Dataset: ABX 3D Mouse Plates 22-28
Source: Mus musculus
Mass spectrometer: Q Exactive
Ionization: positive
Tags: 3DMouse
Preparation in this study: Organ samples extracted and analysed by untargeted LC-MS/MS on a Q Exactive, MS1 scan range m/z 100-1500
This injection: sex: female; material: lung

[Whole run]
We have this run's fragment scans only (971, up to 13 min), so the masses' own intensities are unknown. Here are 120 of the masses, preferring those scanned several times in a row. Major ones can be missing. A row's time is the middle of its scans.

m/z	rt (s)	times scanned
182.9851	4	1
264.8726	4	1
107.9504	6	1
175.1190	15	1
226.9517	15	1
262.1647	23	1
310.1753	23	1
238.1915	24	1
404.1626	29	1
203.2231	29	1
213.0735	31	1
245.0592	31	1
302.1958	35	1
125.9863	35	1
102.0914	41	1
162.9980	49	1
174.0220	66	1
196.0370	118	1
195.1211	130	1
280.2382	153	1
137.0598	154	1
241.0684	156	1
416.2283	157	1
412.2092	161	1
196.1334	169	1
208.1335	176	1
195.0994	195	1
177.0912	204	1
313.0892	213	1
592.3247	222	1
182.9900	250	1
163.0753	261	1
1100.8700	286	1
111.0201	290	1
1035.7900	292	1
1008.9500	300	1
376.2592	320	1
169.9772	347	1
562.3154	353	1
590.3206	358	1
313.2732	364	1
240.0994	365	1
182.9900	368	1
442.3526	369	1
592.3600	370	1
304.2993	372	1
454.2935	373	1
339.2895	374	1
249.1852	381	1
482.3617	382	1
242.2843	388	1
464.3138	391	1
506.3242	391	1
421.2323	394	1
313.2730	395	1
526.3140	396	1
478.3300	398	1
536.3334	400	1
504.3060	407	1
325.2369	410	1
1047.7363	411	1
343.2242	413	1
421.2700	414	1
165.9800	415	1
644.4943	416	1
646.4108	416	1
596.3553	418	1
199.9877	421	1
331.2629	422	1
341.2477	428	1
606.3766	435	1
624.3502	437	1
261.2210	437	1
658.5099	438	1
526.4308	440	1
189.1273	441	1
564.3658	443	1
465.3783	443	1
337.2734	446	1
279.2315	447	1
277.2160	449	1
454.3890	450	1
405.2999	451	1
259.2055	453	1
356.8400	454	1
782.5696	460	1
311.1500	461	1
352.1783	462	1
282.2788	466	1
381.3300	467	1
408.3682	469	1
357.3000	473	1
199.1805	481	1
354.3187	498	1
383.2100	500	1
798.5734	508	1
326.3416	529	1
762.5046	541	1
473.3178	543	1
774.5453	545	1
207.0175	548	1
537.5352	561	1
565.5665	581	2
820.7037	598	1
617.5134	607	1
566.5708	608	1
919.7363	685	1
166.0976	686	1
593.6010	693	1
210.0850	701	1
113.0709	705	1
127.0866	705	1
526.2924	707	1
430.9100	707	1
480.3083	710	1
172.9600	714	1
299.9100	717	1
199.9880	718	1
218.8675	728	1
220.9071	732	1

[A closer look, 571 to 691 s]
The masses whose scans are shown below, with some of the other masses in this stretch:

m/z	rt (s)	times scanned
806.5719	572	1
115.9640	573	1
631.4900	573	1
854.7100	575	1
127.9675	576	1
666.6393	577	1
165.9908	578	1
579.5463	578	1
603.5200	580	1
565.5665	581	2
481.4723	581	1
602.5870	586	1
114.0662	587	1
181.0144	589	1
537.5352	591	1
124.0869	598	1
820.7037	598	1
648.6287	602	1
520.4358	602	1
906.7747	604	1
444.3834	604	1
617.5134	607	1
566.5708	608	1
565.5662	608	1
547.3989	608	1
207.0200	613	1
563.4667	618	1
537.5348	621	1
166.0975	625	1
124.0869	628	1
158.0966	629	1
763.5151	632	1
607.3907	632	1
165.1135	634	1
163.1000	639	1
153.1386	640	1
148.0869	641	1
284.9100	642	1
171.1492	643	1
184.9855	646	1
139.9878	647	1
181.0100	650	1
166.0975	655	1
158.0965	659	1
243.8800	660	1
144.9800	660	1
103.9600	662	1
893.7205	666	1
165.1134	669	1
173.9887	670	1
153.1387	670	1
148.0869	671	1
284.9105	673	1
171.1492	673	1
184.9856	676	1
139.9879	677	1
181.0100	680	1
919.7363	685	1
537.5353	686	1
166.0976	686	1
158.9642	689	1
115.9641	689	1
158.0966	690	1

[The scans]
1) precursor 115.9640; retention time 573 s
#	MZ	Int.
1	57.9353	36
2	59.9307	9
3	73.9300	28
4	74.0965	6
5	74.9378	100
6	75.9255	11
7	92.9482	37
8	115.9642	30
Reads as inorganic or metal-containing ion. Estimated probability 0.80.

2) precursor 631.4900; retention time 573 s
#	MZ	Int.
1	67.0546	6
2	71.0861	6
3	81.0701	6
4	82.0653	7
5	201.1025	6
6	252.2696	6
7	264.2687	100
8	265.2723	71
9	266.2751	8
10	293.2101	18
Tentative composition C39H67O6+. This ion alone may not settle the call. Some main peaks are unassigned, so the spectrum may be mixed.

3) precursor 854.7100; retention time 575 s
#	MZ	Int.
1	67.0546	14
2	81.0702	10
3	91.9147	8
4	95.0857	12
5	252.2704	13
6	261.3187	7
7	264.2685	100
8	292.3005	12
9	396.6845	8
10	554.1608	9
Tentative composition C50H96NO9+. Estimated probability 0.66.
Fragment ions:
67.0546: C5H7+
81.0702: C6H9+
95.0857: C7H11+
264.2685: C18H34N+
292.3005: C20H38N+

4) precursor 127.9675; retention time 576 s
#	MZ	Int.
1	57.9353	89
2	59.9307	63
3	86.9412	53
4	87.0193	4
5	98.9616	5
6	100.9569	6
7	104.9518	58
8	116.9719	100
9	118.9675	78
Reads as inorganic or metal-containing ion. Estimated probability 0.80.

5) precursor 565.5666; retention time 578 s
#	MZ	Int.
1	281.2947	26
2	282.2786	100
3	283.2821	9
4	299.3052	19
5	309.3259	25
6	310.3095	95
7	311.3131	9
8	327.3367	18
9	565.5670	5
[M+H]+ of C36H72N2O2; probably N-[2-(hexadecanoylamino)ethyl]octadecanamide, CCCCCCCCCCCCCCCCCC(=O)NCCNC(=O)CCCCCCCCCCCCCCC or a near isomer. Estimated probability 0.73. Class: Fatty Acyls.
Fragment ions:
281.2947: C18H37N2+
282.2786: C18H36NO+
299.3052: C18H39N2O+
309.3259: C20H41N2+
310.3095: C20H40NO+
327.3367: C20H43N2O+
565.5670: precursor

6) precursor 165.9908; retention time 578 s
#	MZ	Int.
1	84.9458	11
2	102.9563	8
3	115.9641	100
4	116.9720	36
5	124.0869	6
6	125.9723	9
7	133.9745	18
Reads as inorganic or metal-containing ion. Estimated probability 0.80.

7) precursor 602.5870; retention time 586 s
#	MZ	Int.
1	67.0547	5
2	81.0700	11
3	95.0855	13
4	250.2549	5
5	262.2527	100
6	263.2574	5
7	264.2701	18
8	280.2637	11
The ion is C40H76NO2+. Estimated probability 1.00. Class: Fatty Acyls.
Fragment ions:
67.0547: C5H7+
81.0700: C6H9+
95.0855: C7H11+
262.2527: C18H32N+
280.2637: C18H34NO+

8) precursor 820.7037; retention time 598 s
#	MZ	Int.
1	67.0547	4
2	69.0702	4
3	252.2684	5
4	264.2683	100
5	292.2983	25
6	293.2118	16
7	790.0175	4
A weak lead: HexCer 44:2;O2, C50H95NO8, [M+H-H2O]+. Estimated probability 0.55.
Fragment ions:
67.0547: C5H7+
69.0702: C5H9+
252.2684: C17H34N+
264.2683: C18H34N+
293.2118: C18H29O3+

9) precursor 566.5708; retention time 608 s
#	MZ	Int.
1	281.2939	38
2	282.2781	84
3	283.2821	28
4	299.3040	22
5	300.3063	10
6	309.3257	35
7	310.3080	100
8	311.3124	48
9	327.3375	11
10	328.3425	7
The ion is C36H73N2O2+. The selected precursor is its M+1 isotope peak.

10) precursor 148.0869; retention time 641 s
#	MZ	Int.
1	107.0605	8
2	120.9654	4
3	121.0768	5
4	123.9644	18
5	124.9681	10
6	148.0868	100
Tentative composition C8H10N3+.

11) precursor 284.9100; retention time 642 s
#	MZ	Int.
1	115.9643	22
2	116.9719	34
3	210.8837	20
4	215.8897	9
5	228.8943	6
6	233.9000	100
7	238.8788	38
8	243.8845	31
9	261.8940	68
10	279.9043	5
Reads as inorganic or metal-containing ion. Estimated probability 0.80.

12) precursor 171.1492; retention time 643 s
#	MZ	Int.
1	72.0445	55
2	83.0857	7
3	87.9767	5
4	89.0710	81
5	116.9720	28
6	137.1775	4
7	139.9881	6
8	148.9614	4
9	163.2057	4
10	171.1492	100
Tentatively 3-Cyclohexyl-1,1-dimethylurea, CN(C)C(=O)NC1CCCCC1 (C9H18N2O, [M+H]+). Estimated probability 0.56.
Fragment ions:
72.0445: C3H6NO+ (loss of C6H13N)
83.0857: C6H11+ (loss of C3H8N2O)
89.0710: C3H9N2O+ (loss of C6H10)
171.1492: precursor
Ranked candidates for C9H18N2O [M+H]+:
3-Cyclohexyl-1,1-dimethylurea, CN(C)C(=O)NC1CCCCC1, p=0.56
other, p=0.44

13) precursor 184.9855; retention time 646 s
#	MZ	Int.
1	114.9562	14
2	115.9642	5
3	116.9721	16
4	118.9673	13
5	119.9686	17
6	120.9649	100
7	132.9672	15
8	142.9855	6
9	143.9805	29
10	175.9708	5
Reads as inorganic or metal-containing ion. Estimated probability 0.80.

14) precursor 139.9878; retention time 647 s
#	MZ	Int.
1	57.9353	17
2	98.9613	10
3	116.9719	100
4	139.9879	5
Reads as inorganic or metal-containing ion. Estimated probability 0.80.

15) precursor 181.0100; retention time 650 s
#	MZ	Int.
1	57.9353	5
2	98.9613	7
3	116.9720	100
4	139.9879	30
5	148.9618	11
Reads as inorganic or metal-containing ion. Estimated probability 0.80.

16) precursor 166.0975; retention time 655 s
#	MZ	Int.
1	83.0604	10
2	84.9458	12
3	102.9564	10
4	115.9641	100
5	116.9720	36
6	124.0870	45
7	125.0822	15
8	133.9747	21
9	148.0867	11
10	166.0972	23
Tentative composition C8H12N3O+. This scan alone may not settle the call. Some main peaks are unassigned, so the spectrum may be mixed.

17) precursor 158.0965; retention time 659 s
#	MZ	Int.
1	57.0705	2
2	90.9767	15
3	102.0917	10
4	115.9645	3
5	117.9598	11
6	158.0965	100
Reads as inorganic or metal-containing ion. This scan alone may not settle the call. Estimated probability 0.78.

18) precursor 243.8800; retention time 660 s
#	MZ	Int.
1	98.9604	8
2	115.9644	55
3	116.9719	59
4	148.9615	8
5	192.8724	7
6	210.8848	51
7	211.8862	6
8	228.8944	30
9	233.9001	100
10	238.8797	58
Reads as inorganic or metal-containing ion. Estimated probability 0.80.

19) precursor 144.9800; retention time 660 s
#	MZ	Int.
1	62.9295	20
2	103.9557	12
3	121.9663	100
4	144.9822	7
Reads as inorganic or metal-containing ion. This scan alone may not settle the call. Estimated probability 0.78.

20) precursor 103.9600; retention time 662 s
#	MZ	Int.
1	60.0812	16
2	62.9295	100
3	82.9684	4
Reads as inorganic or metal-containing ion. This scan alone may not settle the call. Estimated probability 0.78.

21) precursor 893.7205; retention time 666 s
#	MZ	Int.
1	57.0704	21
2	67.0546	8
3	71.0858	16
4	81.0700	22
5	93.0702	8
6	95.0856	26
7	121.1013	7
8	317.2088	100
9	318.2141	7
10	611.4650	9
Tentative composition C55H98NaO7+.
Fragment ions:
57.0704: C4H9+
67.0546: C5H7+
71.0858: C5H11+
81.0700: C6H9+
93.0702: C7H9+
95.0856: C7H11+
121.1013: C9H13+
317.2088: C18H30NaO3+
611.4650: C37H64NaO5+

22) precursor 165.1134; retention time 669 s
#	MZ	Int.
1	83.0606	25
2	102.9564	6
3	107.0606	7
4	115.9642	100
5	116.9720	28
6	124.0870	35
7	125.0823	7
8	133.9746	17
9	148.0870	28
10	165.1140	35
Tentative composition C8H13N4+. This scan alone may not settle the call. Some main peaks are unassigned, so the spectrum may be mixed.

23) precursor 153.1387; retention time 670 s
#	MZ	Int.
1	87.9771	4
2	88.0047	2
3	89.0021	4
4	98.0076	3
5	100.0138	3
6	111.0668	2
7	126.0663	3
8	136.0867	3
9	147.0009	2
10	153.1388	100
Tentative composition C9H17N2+. This scan alone may not settle the call.

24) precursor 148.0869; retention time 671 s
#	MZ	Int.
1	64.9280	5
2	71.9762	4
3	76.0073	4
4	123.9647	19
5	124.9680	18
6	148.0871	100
The ion is C8H10N3+. This scan alone may not settle the call.

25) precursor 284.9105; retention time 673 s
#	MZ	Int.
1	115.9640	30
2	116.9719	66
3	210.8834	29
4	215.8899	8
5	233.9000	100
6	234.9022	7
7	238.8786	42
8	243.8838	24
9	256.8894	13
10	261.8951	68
Reads as inorganic or metal-containing ion. Estimated probability 0.80.

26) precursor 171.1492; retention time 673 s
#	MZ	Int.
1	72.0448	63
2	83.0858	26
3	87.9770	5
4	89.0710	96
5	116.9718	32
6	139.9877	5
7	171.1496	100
Tentatively 3-Cyclohexyl-1,1-dimethylurea, CN(C)C(=O)NC1CCCCC1 (C9H18N2O, [M+H]+). Estimated probability 0.57.
Fragment ions:
72.0448: C3H6NO+ (loss of C6H13N)
83.0858: C6H11+ (loss of C3H8N2O)
89.0710: C3H9N2O+ (loss of C6H10)
171.1496: precursor
Ranked candidates for C9H18N2O [M+H]+:
3-Cyclohexyl-1,1-dimethylurea, CN(C)C(=O)NC1CCCCC1, p=0.57
other, p=0.43

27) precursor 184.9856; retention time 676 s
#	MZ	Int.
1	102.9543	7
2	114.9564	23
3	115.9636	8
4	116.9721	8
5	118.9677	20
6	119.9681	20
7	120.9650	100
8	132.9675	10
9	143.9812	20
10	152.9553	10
Reads as inorganic or metal-containing ion. Estimated probability 0.80.

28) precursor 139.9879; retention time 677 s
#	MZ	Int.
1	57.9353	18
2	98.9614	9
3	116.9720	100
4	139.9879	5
Reads as inorganic or metal-containing ion. This scan alone may not settle the call. Estimated probability 0.78.

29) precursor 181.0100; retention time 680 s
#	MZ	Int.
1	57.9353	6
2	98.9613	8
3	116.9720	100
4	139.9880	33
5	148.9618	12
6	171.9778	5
Reads as inorganic or metal-containing ion. Estimated probability 0.80.

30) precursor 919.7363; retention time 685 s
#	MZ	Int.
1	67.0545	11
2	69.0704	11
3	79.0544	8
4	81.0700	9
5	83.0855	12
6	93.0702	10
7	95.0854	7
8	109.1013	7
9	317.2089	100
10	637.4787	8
Tentative composition C57H100NaO7+.
Fragment ions:
67.0545: C5H7+
69.0704: C5H9+
79.0544: C6H7+
81.0700: C6H9+
83.0855: C6H11+
93.0702: C7H9+
95.0854: C7H11+
109.1013: C8H13+
317.2089: C18H30NaO3+
637.4787: C39H66NaO5+

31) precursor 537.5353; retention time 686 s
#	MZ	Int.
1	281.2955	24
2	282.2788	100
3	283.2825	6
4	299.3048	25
[M+H]+ of C34H68N2O2; a weak lead is N-[2-(hexadecanoylamino)ethyl]hexadecanamide, CCCCCCCCCCCCCCCC(=O)NCCNC(=O)CCCCCCCCCCCCCCC or something close to it. Estimated probability 0.68.
Fragment ions:
281.2955: C18H37N2+
282.2788: C18H36NO+
299.3048: C18H39N2O+

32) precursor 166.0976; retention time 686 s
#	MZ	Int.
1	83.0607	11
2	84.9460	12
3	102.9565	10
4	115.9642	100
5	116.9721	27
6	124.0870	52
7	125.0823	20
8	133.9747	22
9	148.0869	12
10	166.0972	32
The ion is C8H12N3O+. This scan alone may not settle the call. Some main peaks are unassigned, so the spectrum may be mixed.

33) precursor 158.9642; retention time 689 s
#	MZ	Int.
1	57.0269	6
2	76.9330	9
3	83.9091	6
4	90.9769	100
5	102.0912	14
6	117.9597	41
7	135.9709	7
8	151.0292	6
Reads as salt cluster ion. Estimated probability 0.80.

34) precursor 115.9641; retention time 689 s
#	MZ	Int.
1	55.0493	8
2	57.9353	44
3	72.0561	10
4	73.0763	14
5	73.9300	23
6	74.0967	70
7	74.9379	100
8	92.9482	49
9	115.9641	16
Reads as inorganic or metal-containing ion. Estimated probability 0.80.

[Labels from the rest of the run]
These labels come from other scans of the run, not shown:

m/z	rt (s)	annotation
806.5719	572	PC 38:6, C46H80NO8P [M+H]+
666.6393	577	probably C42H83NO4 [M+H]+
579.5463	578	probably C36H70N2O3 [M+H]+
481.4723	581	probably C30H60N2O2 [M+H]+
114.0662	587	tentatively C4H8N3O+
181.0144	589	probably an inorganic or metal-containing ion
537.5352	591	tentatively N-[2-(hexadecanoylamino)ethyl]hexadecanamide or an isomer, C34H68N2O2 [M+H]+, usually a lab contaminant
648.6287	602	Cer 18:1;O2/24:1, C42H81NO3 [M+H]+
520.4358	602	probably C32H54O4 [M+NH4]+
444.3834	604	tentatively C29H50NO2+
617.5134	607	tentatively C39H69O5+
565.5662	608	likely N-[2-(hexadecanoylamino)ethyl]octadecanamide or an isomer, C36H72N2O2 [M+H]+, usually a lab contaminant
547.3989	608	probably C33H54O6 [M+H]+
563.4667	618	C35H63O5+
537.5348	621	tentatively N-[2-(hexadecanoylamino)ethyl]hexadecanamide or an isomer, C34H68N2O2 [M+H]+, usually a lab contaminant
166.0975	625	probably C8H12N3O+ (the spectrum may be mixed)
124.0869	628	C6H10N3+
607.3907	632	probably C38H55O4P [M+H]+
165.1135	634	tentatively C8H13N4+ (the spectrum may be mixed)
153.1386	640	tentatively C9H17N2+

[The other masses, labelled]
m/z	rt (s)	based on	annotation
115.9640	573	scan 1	probably an inorganic or metal-containing ion
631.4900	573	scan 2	tentatively C39H67O6+ (the spectrum may be mixed)
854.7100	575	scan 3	tentatively C50H96NO9+
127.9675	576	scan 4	probably an inorganic or metal-containing ion
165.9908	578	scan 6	probably an inorganic or metal-containing ion
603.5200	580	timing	probably [M+K]+ of the molecule that gives 565.5665 (likely N-[2-(hexadecanoylamino)ethyl]octadecanamide or an isomer), usually a lab contaminant
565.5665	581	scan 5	likely N-[2-(hexadecanoylamino)ethyl]octadecanamide or an isomer, C36H72N2O2 [M+H]+, usually a lab contaminant
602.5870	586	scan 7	C40H76NO2+
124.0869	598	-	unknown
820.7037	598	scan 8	tentatively HexCer 44:2;O2, C50H95NO8 [M+H-H2O]+
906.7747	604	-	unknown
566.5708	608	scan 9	perhaps an isotope peak of C36H73N2O2+
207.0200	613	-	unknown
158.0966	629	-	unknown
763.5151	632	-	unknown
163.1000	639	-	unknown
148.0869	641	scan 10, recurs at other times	tentatively C8H10N3+ (perhaps background, or a peak's tail)
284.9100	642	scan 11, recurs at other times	probably an inorganic or metal-containing ion (perhaps background, or a peak's tail)
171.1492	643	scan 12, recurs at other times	tentatively 3-Cyclohexyl-1,1-dimethylurea, C9H18N2O [M+H]+ (perhaps background, or a peak's tail)
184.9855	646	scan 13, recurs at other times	probably an inorganic or metal-containing ion (perhaps background, or a peak's tail)
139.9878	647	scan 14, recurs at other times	probably an inorganic or metal-containing ion (perhaps background, or a peak's tail)
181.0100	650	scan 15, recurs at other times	probably an inorganic or metal-containing ion (perhaps background, or a peak's tail)
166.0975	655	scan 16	tentatively C8H12N3O+ (the spectrum may be mixed)
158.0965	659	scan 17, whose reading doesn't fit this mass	unknown
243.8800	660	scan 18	probably an inorganic or metal-containing ion
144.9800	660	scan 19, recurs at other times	probably an inorganic or metal-containing ion (perhaps background, or a peak's tail)
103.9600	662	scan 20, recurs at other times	probably an inorganic or metal-containing ion (perhaps background, or a peak's tail)
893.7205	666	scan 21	tentatively C55H98NaO7+
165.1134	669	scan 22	tentatively C8H13N4+ (the spectrum may be mixed)
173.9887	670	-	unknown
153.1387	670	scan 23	tentatively C9H17N2+
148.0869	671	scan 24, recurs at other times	probably C8H10N3+ (perhaps background, or a peak's tail)
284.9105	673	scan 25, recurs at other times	probably an inorganic or metal-containing ion (perhaps background, or a peak's tail)
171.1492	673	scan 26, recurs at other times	tentatively 3-Cyclohexyl-1,1-dimethylurea, C9H18N2O [M+H]+ (perhaps background, or a peak's tail)
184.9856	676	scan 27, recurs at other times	probably an inorganic or metal-containing ion (perhaps background, or a peak's tail)
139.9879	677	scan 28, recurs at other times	probably an inorganic or metal-containing ion (perhaps background, or a peak's tail)
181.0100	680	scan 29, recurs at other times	probably an inorganic or metal-containing ion (perhaps background, or a peak's tail)
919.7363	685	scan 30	tentatively C57H100NaO7+
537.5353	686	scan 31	tentatively N-[2-(hexadecanoylamino)ethyl]hexadecanamide or an isomer, C34H68N2O2 [M+H]+, usually a lab contaminant
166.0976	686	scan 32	probably C8H12N3O+ (the spectrum may be mixed)
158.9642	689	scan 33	probably a salt cluster ion
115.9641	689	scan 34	probably an inorganic or metal-containing ion
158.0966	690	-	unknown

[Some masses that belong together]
- At 581 s, 2 masses probably come from one molecule, likely N-[2-(hexadecanoylamino)ethyl]octadecanamide or an isomer (C36H72N2O2), usually a lab contaminant: 565.5665 [M+H]+ and 603.5200 [M+K]+.